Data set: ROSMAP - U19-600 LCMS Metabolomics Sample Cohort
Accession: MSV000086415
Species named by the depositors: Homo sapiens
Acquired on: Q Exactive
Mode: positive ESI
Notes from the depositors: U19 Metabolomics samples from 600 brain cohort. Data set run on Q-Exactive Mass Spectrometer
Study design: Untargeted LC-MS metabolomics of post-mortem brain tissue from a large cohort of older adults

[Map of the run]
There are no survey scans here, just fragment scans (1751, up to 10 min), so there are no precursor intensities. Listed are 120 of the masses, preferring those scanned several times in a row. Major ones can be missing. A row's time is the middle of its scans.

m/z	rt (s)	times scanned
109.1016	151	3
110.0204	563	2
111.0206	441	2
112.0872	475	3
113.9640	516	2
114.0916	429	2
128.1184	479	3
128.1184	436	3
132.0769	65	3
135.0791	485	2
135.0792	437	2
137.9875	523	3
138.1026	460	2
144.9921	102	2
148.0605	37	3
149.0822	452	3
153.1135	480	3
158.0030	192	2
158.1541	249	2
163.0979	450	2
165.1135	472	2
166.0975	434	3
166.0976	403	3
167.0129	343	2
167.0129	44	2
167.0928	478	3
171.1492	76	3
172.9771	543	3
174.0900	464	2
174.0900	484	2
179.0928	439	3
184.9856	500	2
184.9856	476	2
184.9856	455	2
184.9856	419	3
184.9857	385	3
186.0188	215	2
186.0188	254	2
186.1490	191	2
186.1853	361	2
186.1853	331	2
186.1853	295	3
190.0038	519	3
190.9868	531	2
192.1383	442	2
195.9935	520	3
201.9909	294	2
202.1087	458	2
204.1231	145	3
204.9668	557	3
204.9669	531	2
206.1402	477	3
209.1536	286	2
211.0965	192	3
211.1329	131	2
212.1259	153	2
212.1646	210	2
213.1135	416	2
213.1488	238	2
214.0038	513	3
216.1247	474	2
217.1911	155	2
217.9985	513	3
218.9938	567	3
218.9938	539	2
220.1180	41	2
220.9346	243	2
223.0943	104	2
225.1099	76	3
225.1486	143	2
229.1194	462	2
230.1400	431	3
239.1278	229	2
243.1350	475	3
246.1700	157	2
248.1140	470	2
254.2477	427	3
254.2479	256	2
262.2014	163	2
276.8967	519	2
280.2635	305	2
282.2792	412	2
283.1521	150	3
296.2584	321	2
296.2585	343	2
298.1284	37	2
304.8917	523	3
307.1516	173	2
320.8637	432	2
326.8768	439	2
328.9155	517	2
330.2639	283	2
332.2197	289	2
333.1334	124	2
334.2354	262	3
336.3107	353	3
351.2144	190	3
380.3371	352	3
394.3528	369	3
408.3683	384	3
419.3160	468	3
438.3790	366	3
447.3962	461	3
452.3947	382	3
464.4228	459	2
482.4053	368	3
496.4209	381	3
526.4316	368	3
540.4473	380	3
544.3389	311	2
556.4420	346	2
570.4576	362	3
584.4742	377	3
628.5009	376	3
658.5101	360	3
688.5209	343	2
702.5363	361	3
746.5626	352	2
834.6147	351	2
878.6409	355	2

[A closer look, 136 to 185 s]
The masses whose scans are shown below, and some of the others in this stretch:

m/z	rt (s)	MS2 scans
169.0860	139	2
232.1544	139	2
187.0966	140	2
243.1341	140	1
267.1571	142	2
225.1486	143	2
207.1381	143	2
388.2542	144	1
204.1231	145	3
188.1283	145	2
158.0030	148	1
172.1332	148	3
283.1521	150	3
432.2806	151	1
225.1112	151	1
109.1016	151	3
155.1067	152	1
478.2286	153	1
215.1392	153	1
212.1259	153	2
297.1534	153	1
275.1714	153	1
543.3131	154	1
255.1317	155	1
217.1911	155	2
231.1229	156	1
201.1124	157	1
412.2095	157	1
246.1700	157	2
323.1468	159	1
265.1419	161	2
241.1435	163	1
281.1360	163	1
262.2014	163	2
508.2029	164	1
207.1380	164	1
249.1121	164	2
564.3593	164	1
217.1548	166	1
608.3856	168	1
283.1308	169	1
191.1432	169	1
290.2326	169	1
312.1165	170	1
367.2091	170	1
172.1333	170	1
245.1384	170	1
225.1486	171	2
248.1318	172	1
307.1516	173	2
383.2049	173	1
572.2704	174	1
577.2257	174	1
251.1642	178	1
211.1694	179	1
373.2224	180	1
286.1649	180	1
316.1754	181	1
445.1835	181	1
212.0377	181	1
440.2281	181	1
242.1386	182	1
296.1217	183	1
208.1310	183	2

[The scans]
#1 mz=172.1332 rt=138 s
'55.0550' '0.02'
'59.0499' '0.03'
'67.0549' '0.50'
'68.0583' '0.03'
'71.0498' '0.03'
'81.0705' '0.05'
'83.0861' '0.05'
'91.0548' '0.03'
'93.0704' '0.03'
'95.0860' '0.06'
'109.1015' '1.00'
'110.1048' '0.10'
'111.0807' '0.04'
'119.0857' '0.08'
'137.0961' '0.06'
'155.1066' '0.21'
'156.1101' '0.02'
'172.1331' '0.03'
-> Likely formula C9H14O2 ([M+NH4]+, ion C9H18NO2+).
Peak assignments: 172.1331 C9H18NO2+ (precursor); 155.1066 C9H15O2+ (loss of NH3); 137.0961 C9H13O+ (loss of H2O + NH3); 119.0857 C9H11+ (loss of 2 H2O + NH3); 109.1015 C8H13+ (loss of CH5NO2); 95.0860 C7H11+ (loss of C2H7NO2); 83.0861 C6H11+ (loss of C3H7NO2); 81.0705 C6H9+ (loss of C3H9NO2); 67.0549 C5H7+

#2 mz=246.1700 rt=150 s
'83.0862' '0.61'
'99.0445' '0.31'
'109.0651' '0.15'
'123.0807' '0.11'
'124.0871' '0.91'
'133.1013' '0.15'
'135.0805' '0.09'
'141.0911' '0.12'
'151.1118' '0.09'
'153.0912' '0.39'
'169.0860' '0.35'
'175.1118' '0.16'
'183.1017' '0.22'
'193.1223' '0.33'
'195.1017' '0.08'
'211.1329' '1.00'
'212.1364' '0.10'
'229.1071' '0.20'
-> Likely formula C12H20O4 ([M+NH4]+, ion C12H24NO4+).
Peak assignments: 211.1329 C12H19O3+ (loss of H2O + NH3); 193.1223 C12H17O2+ (loss of 2 H2O + NH3); 183.1017 C10H15O3+; 175.1118 C12H15O+; 169.0860 C9H13O3+; 153.0912 C9H13O2+; 151.1118 C10H15O+; 141.0911 C8H13O2+; 135.0805 C9H11O+; 133.1013 C10H13+; 123.0807 C8H11O+; 109.0651 C7H9O+; 99.0445 C5H7O2+; 83.0862 C6H11+
Candidates for C12H20O4 [M+NH4]+, with the chance of each: 0.06 CC(=O)CCC(=O)CCCCCCC(=O)O (in silico); 0.04 3-(5,6-dihydroxyheptyl)-4-methyl-2H-furan-5-one, CC1=C(CCCCC(O)C(C)O)COC1=O; 0.90 not listed

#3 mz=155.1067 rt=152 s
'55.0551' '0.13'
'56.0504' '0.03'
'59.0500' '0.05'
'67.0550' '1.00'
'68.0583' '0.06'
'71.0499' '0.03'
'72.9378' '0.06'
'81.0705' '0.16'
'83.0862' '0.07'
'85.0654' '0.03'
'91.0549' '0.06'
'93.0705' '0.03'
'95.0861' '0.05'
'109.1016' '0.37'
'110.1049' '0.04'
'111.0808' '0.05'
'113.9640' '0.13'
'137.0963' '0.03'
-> Likely formula C9H14O2 ([M+H]+, ion C9H15O2+).
Peak assignments: 111.0808 C7H11O+ (loss of C2H4O); 109.1016 C8H13+ (loss of CH2O2); 95.0861 C7H11+ (loss of C2H4O2); 91.0549 C7H7+; 83.0862 C6H11+ (loss of C3H4O2); 81.0705 C6H9+ (loss of C3H6O2); 67.0550 C5H7+ (loss of C4H8O2); 59.0500 C3H7O+ (loss of C6H8O); 55.0551 C4H7+

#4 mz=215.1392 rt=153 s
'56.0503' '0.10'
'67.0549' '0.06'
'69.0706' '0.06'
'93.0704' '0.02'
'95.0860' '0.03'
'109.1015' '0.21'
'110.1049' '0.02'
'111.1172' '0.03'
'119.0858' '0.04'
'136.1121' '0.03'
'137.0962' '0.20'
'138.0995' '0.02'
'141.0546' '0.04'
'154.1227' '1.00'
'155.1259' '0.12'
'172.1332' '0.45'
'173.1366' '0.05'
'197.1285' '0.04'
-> Likely Dethiobiotin, CC1NC(=O)NC1CCCCCC(=O)O (C10H18N2O3, [M+H]+).
Peak assignments: 172.1332 C9H18NO2+ (loss of HNCO); 154.1227 C9H16NO+ (loss of CH3NO2); 137.0962 C9H13O+ (loss of CH6N2O2); 119.0858 C9H11+; 109.1015 C8H13+; 69.0706 C5H9+; 67.0549 C5H7+; 56.0503 C3H6N+
Candidates for C10H18N2O3 [M+H]+, with the chance of each: 0.78 Dethiobiotin, CC1NC(=O)NC1CCCCCC(=O)O; 0.22 not listed

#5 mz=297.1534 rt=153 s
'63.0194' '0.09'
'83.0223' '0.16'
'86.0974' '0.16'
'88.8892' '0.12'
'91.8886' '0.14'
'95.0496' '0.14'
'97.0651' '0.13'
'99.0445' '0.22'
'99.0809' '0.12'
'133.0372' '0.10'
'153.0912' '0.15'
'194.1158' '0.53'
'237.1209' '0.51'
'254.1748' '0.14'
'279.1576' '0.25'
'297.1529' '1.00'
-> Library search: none. No confident formula. Small ions: 99.0809 C6H11O+, 99.0445 C5H7O2+, 97.0651 C6H9O+, 95.0496 C6H7O+.

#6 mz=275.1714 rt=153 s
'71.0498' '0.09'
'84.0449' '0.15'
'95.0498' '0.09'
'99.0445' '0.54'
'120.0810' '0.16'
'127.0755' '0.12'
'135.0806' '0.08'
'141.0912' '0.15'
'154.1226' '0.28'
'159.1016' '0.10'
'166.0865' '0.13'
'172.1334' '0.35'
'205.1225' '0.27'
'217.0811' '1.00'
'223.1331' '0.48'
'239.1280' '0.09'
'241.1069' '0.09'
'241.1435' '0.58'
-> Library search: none. No confident formula. Small ions: 172.1334 C9H18NO2+, 154.1226 C9H16NO+, 141.0912 C8H13O2+, 135.0806 C9H11O+, 127.0755 C7H11O2+, 120.0810 C8H10N+, 84.0449 C4H6NO+.

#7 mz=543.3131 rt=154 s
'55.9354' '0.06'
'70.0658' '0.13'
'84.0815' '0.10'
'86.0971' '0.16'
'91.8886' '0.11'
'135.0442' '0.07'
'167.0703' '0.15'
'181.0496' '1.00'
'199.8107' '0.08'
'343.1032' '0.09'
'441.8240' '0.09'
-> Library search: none. No confident formula. Small ions: 86.0971 C5H12N+, 84.0815 C5H10N+.

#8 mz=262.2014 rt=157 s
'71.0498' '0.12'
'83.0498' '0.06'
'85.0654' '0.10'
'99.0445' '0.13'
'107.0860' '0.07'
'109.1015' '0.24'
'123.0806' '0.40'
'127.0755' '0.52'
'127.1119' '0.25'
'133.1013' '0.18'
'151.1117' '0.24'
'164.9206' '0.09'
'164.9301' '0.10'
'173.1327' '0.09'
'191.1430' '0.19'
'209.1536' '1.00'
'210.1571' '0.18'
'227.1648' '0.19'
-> Likely formula C13H24O4 ([M+NH4]+, ion C13H28NO4+).
Peak assignments: 227.1648 C13H23O3+ (loss of H2O + NH3); 209.1536 C13H21O2+ (loss of 2 H2O + NH3); 191.1430 C13H19O+; 173.1327 C13H17+; 151.1117 C10H15O+; 133.1013 C10H13+; 127.1119 C8H15O+; 127.0755 C7H11O2+; 123.0806 C8H11O+; 109.1015 C8H13+; 107.0860 C8H11+; 99.0445 C5H7O2+; 85.0654 C5H9O+; 83.0498 C5H7O+; 71.0498 C4H7O+

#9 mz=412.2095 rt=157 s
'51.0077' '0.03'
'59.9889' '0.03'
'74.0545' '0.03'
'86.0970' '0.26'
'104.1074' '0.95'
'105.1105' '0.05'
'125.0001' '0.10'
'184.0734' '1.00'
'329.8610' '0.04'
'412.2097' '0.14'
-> A weak lead: LPC 9:1;O, C17H34NO8P, [M+H]+.
Peak assignments: 412.2097 C17H35NO8P+ (precursor); 184.0734 C5H15NO4P+; 125.0001 C2H6O4P+; 104.1074 C5H14NO+; 86.0970 C5H12N+

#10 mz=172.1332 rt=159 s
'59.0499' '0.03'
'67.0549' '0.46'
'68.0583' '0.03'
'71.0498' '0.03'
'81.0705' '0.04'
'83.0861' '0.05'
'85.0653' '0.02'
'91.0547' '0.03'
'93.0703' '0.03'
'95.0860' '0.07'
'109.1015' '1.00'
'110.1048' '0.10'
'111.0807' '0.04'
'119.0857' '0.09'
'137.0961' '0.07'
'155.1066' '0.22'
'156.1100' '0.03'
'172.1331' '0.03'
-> Ion formula C9H18NO2+; adduct and structure open.
Peak assignments: 172.1331 C9H18NO2+ (precursor); 155.1066 C9H15O2+ (loss of NH3); 137.0961 C9H13O+ (loss of H2O + NH3); 119.0857 C9H11+ (loss of 2 H2O + NH3); 109.1015 C8H13+ (loss of CH5NO2); 95.0860 C7H11+ (loss of C2H7NO2); 83.0861 C6H11+ (loss of C3H7NO2); 81.0705 C6H9+ (loss of C3H9NO2); 67.0549 C5H7+

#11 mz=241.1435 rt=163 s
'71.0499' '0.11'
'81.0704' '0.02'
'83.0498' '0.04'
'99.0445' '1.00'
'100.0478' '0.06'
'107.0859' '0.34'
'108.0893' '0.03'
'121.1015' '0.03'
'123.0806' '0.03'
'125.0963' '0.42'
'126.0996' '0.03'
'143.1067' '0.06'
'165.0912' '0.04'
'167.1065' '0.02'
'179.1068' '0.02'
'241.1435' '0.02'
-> Likely formula C13H20O4 ([M+H]+, ion C13H21O4+).
Peak assignments: 241.1435 C13H21O4+ (precursor); 165.0912 C10H13O2+ (loss of C3H8O2); 143.1067 C8H15O2+ (loss of C5H6O2); 125.0963 C8H13O+; 107.0859 C8H11+; 99.0445 C5H7O2+; 71.0499 C4H7O+
Candidates for C13H20O4 [M+H]+, with the chance of each: 0.13 6,6-dimethylundecane-2,5,7,10-tetrone, CC(=O)CCC(=O)C(C)(C)C(=O)CCC(C)=O (in silico); 0.08 tridecane-2,5,9,12-tetrone, CC(=O)CCC(=O)CCCC(=O)CCC(C)=O; 0.03 CC12CCC3(OO1)C(C)(C)CCC(=O)C3(C)O2; 0.76 not listed

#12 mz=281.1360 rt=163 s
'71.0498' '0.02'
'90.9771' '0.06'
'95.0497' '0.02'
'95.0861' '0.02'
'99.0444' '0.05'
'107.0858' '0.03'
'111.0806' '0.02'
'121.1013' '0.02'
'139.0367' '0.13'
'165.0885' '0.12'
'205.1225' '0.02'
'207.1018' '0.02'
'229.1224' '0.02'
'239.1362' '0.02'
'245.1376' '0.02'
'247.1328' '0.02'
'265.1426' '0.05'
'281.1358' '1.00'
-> Ion formula C13H22NaO5+; adduct and structure open. Another ion of the same compound would help confirm this.
Peak assignments: 281.1358 C13H22NaO5+ (precursor); 207.1018 C12H15O3+; 205.1225 C13H17O2+; 165.0885 C8H14NaO2+; 139.0367 C5H8NaO3+; 121.1013 C9H13+; 111.0806 C7H11O+; 107.0858 C8H11+; 99.0444 C5H7O2+; 95.0861 C7H11+; 95.0497 C6H7O+; 71.0498 C4H7O+

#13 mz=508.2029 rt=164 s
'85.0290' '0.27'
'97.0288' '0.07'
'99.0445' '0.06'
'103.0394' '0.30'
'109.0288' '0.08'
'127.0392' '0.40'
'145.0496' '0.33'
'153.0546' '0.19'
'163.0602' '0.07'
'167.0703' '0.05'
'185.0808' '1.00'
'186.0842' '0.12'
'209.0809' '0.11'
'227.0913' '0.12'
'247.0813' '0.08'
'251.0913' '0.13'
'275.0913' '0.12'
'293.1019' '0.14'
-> Likely formula C21H30O13 ([M+NH4]+, ion C21H34NO13+). Class: Saccharolipids.
Peak assignments: 275.0913 C15H15O5+; 251.0913 C13H15O5+; 247.0813 C10H15O7+; 227.0913 C11H15O5+; 209.0809 C11H13O4+; 185.0808 C9H13O4+; 167.0703 C9H11O3+; 163.0602 C6H11O5+; 153.0546 C8H9O3+; 145.0496 C6H9O4+; 127.0392 C6H7O3+; 109.0288 C6H5O2+; 103.0394 C4H7O3+; 99.0445 C5H7O2+; 97.0288 C5H5O2+; 85.0290 C4H5O2+
Candidates for C21H30O13 [M+NH4]+, with the chance of each: 0.22 COc1cc(OC2OC(COC(=O)CC(C)(O)CC(=O)O)C(O)C(O)C2O)cc(OC)c1OC (in silico); 0.78 not listed

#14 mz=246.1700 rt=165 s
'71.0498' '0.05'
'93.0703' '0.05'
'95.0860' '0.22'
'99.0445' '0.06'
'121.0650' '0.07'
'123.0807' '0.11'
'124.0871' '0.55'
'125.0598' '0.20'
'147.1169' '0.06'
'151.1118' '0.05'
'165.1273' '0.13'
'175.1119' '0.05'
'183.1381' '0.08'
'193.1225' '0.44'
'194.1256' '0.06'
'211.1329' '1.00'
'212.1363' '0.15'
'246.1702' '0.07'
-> Likely formula C12H20O4 ([M+NH4]+, ion C12H24NO4+).
Peak assignments: 246.1702 C12H24NO4+ (precursor); 211.1329 C12H19O3+ (loss of H2O + NH3); 193.1225 C12H17O2+ (loss of 2 H2O + NH3); 183.1381 C11H19O2+ (loss of CH5NO2); 175.1119 C12H15O+; 165.1273 C11H17O+; 151.1118 C10H15O+; 147.1169 C11H15+; 125.0598 C7H9O2+; 123.0807 C8H11O+; 121.0650 C8H9O+; 99.0445 C5H7O2+; 95.0860 C7H11+; 93.0703 C7H9+; 71.0498 C4H7O+

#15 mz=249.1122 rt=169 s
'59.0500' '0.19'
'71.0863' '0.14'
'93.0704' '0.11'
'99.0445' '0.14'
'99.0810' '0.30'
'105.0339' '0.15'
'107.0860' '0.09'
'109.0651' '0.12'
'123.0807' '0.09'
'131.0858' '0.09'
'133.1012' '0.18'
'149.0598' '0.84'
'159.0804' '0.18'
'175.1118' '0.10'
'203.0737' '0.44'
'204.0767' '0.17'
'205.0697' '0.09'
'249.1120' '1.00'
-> Ion formula C14H17O4+; adduct and structure open.
Peak assignments: 249.1120 C14H17O4+ (precursor); 175.1118 C12H15O+ (loss of C2H2O3); 159.0804 C11H11O+ (loss of C3H6O3); 149.0598 C9H9O2+; 133.1012 C10H13+; 131.0858 C10H11+; 123.0807 C8H11O+; 109.0651 C7H9O+; 107.0860 C8H11+; 105.0339 C7H5O+; 99.0810 C6H11O+; 99.0445 C5H7O2+; 93.0704 C7H9+; 71.0863 C5H11+; 59.0500 C3H7O+

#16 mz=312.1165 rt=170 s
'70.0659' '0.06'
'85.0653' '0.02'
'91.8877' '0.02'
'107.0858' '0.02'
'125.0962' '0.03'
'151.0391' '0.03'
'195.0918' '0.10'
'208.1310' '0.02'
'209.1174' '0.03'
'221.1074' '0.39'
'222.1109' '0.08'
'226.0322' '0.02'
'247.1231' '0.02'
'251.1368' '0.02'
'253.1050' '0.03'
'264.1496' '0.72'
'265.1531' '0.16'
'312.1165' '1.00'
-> Likely 6-piperazin-1-ylbenzo[b][1,4]benzothiazepine 11-oxide, O=S1c2ccccc2N=C(N2CCNCC2)c2ccccc21 (C17H17N3OS, [M+H]+). Class: Benzothiazepines.
Peak assignments: 312.1165 C17H18N3OS+ (precursor); 264.1496 C17H18N3+ (loss of OS); 221.1074 C15H13N2+ (loss of C2H5NOS); 195.0918 C13H11N2+; 70.0659 C4H8N+
Candidates for C17H17N3OS [M+H]+, with the chance of each: 0.74 6-piperazin-1-ylbenzo[b][1,4]benzothiazepine 11-oxide, O=S1c2ccccc2N=C(N2CCNCC2)c2ccccc21; 0.26 not listed

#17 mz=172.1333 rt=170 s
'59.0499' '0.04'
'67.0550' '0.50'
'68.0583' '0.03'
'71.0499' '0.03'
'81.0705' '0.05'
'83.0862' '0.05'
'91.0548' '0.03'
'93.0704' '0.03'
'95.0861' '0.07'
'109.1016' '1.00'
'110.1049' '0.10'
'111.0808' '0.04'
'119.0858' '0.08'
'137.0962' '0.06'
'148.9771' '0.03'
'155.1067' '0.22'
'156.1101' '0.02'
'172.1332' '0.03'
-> Likely formula C9H14O2 ([M+NH4]+, ion C9H18NO2+).
Peak assignments: 172.1332 C9H18NO2+ (precursor); 155.1067 C9H15O2+ (loss of NH3); 137.0962 C9H13O+ (loss of H2O + NH3); 119.0858 C9H11+ (loss of 2 H2O + NH3); 111.0808 C7H11O+ (loss of C2H7NO); 109.1016 C8H13+ (loss of CH5NO2); 95.0861 C7H11+ (loss of C2H7NO2); 83.0862 C6H11+ (loss of C3H7NO2); 81.0705 C6H9+ (loss of C3H9NO2); 67.0550 C5H7+

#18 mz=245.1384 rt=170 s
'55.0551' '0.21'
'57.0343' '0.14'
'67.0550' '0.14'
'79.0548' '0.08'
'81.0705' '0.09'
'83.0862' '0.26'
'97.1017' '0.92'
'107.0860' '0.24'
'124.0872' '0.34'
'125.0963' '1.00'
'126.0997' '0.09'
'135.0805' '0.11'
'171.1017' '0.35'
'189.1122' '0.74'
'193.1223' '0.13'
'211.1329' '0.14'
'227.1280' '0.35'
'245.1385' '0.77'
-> Ion formula C12H21O5+; adduct and structure open.
Peak assignments: 245.1385 C12H21O5+ (precursor); 227.1280 C12H19O4+ (loss of H2O); 189.1122 C9H17O4+ (loss of C3H4O); 171.1017 C9H15O3+ (loss of C3H6O2); 135.0805 C9H11O+; 125.0963 C8H13O+; 107.0860 C8H11+; 97.1017 C7H13+; 83.0862 C6H11+; 81.0705 C6H9+; 79.0548 C6H7+; 67.0550 C5H7+; 57.0343 C3H5O+; 55.0551 C4H7+

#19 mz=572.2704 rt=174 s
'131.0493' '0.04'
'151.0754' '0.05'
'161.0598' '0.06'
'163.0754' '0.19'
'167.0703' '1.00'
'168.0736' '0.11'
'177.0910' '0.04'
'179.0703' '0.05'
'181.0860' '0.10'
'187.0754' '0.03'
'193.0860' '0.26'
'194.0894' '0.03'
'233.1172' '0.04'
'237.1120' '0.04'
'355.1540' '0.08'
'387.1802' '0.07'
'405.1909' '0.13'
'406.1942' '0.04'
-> Tentatively Ssioriside, COc1cc(CC(CO)C(COC2OCC(O)C(O)C2O)Cc2cc(OC)c(O)c(OC)c2)cc(OC)c1O or a related isomer (C27H38O12, [M+NH4]+). Class: Lignan glycosides.
Peak assignments: 405.1909 C22H29O7+; 233.1172 C14H17O3+; 193.0860 C11H13O3+; 181.0860 C10H13O3+; 179.0703 C10H11O3+; 167.0703 C9H11O3+; 163.0754 C10H11O2+; 161.0598 C10H9O2+; 151.0754 C9H11O2+; 131.0493 C9H7O+

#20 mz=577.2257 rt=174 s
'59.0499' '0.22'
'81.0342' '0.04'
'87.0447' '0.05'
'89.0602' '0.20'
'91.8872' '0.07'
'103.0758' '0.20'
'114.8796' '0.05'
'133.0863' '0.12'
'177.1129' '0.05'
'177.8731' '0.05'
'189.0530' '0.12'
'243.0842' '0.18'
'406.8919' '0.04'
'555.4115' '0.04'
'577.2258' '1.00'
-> Elutes with scan 19, and the two masses fit one molecule, C27H38O12, as [M+NH4]+ there and [M+Na]+ here. So this ion is probably C27H38NaO12+.
Peak assignments: 577.2258 C27H38NaO12+ (precursor); 243.0842 C9H16NaO6+; 189.0530 C9H10NaO3+; 177.1129 C8H17O4+; 133.0863 C6H13O3+; 103.0758 C5H11O2+; 89.0602 C4H9O2+; 87.0447 C4H7O2+; 81.0342 C5H5O+; 59.0499 C3H7O+

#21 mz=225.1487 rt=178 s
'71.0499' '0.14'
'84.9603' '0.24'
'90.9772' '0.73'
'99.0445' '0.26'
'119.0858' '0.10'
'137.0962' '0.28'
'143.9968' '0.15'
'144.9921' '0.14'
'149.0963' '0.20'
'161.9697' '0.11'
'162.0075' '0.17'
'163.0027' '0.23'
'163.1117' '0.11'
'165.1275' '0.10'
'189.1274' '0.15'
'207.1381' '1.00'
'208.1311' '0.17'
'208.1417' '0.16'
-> Likely formula C13H20O3 ([M+H]+, ion C13H21O3+).
Peak assignments: 207.1381 C13H19O2+ (loss of H2O); 189.1274 C13H17O+ (loss of 2 H2O); 165.1275 C11H17O+ (loss of C2H4O2); 163.1117 C11H15O+ (loss of C2H6O2); 149.0963 C10H13O+ (loss of C3H8O2); 137.0962 C9H13O+ (loss of C4H8O2); 119.0858 C9H11+; 99.0445 C5H7O2+; 71.0499 C4H7O+

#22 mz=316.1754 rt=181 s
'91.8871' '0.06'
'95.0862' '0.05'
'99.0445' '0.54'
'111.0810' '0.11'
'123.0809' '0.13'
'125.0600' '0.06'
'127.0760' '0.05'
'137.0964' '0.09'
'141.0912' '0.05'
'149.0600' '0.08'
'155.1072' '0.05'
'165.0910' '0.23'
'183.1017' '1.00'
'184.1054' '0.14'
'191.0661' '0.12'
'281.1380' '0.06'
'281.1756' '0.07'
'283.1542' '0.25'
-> Likely formula C15H22O6 ([M+NH4]+, ion C15H26NO6+).
Peak assignments: 183.1017 C10H15O3+; 165.0910 C10H13O2+; 155.1072 C9H15O2+; 149.0600 C9H9O2+; 141.0912 C8H13O2+; 137.0964 C9H13O+; 127.0760 C7H11O2+; 125.0600 C7H9O2+; 123.0809 C8H11O+; 111.0810 C7H11O+; 99.0445 C5H7O2+; 95.0862 C7H11+

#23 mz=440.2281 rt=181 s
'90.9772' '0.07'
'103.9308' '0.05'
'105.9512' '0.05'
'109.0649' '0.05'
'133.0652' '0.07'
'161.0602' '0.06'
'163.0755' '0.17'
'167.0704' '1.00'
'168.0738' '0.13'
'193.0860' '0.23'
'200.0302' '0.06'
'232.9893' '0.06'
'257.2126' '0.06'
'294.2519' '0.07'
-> Likely formula C22H30O8 ([M+NH4]+, ion C22H34NO8+).
Peak assignments: 257.2126 C15H29O3+; 193.0860 C11H13O3+; 167.0704 C9H11O3+; 163.0755 C10H11O2+; 161.0602 C10H9O2+; 133.0652 C9H9O+; 109.0649 C7H9O+
Candidates for C22H30O8 [M+NH4]+, with the chance of each: 0.34 5,5'-Dimethoxysecoisolariciresinol, COc1cc(CC(CO)C(CO)Cc2cc(OC)c(O)c(OC)c2)cc(OC)c1O; 0.05 COc1cc(CC(O)C(O)CC(O)CCc2cc(OC)c(O)c(OC)c2)ccc1O; 0.61 not listed

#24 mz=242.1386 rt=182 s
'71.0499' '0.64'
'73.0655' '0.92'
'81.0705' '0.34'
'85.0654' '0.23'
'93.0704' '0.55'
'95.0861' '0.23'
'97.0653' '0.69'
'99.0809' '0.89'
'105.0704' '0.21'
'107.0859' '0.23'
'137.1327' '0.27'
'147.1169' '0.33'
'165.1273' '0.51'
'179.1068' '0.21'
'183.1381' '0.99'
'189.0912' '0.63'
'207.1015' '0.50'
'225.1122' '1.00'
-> Likely formula C12H16O4 ([M+NH4]+, ion C12H20NO4+).
Peak assignments: 225.1122 C12H17O4+ (loss of NH3); 207.1015 C12H15O3+ (loss of H2O + NH3); 189.0912 C12H13O2+ (loss of 2 H2O + NH3); 183.1381 C11H19O2+ (loss of CHNO2); 179.1068 C11H15O2+ (loss of CH5NO2); 165.1273 C11H17O+ (loss of CH3NO3); 147.1169 C11H15+ (loss of CH5NO4); 137.1327 C10H17+; 107.0859 C8H11+; 105.0704 C8H9+; 99.0809 C6H11O+; 97.0653 C6H9O+; 95.0861 C7H11+; 93.0704 C7H9+; 85.0654 C5H9O+; 81.0705 C6H9+; 73.0655 C4H9O+; 71.0499 C4H7O+

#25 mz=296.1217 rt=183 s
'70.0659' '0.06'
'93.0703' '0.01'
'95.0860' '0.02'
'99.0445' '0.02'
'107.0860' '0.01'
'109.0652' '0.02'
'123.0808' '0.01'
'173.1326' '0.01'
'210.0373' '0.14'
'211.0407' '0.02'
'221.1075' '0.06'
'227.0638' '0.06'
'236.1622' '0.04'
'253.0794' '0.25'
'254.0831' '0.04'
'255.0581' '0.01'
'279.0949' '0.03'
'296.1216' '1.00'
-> c1ccc2c(c1)N=C(N1CCNCC1)c1ccccc1S2; C17H17N3S, [M+H]+. No standard was run.
Peak assignments: 296.1216 C17H18N3S+ (precursor); 279.0949 C17H15N2S+ (loss of NH3); 253.0794 C15H13N2S+ (loss of C2H5N); 227.0638 C13H11N2S+ (loss of C4H7N); 221.1075 C15H13N2+ (loss of C2H5NS); 210.0373 C13H8NS+ (piece *C1=Nc2ccccc2Sc2ccccc21); 95.0860 C7H11+; 93.0703 C7H9+; 70.0659 C4H8N+
Candidates for C17H17N3S [M+H]+, with the chance of each: 0.92 c1ccc2c(c1)N=C(N1CCNCC1)c1ccccc1S2; 0.08 not listed

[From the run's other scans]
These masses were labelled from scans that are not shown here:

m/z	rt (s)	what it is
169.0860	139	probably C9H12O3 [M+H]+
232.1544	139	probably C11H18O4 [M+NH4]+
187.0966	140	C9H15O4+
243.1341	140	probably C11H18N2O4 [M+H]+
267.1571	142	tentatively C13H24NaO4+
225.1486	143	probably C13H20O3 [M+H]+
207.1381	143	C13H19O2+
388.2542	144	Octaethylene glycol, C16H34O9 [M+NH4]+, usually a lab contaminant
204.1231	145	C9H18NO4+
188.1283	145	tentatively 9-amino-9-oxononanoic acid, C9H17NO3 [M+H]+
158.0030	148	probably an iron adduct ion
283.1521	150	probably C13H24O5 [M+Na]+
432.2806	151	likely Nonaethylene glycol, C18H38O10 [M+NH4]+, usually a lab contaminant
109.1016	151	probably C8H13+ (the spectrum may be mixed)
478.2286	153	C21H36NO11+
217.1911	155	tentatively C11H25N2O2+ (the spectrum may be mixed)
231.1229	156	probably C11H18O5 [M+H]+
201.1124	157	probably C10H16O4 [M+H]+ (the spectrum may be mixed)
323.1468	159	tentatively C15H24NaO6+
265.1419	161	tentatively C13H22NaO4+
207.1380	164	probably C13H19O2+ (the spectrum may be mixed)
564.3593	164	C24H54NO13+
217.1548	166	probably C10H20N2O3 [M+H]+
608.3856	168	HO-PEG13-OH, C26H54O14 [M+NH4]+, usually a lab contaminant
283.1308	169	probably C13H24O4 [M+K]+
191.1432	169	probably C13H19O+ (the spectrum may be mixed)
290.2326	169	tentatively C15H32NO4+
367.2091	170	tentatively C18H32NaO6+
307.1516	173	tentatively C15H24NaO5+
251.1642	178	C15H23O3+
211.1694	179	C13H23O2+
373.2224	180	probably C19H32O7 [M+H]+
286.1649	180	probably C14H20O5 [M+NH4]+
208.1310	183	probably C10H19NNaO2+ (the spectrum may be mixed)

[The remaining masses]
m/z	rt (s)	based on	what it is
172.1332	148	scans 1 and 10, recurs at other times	probably C9H14O2 [M+NH4]+ (perhaps background, or a peak's tail)
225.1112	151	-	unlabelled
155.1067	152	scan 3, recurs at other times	probably C9H14O2 [M+H]+ (perhaps background, or a peak's tail)
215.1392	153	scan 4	likely Dethiobiotin, C10H18N2O3 [M+H]+
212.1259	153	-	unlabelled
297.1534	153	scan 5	unlabelled
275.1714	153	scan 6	unlabelled
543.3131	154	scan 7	unlabelled
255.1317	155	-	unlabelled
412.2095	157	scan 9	tentatively LPC 9:1;O, C17H34NO8P [M+H]+
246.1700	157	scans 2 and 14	probably C12H20O4 [M+NH4]+
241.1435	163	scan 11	probably C13H20O4 [M+H]+
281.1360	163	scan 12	probably C13H22NaO5+
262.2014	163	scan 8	probably C13H24O4 [M+NH4]+
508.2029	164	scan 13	probably C21H30O13 [M+NH4]+
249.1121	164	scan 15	C14H17O4+
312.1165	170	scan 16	likely 6-piperazin-1-ylbenzo[b][1,4]benzothiazepine 11-oxide, C17H17N3OS [M+H]+
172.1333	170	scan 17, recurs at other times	probably C9H14O2 [M+NH4]+ (perhaps background, or a peak's tail)
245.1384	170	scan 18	C12H21O5+
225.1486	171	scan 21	probably C13H20O3 [M+H]+
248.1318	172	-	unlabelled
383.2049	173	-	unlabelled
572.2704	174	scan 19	tentatively Ssioriside or an isomer, C27H38O12 [M+NH4]+
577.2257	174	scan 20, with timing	probably [M+Na]+ of the molecule that gives 572.2704 (tentatively Ssioriside or an isomer)
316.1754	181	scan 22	probably C15H22O6 [M+NH4]+
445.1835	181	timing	probably [M+Na]+ of the molecule that gives 440.2281 (C22H30O8)
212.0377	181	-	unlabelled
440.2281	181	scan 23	probably C22H30O8 [M+NH4]+
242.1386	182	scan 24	probably C12H16O4 [M+NH4]+
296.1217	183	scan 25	c1ccc2c(c1)N=C(N1CCNCC1)c1ccccc1S2, C17H17N3S [M+H]+

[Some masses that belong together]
- At 174 s, 2 masses probably come from one molecule, tentatively Ssioriside or an isomer (C27H38O12): 572.2704 [M+NH4]+ and 577.2257 [M+Na]+.
- At 181 s, 2 masses probably come from one molecule, C22H30O8: 440.2281 [M+NH4]+ and 445.1835 [M+Na]+.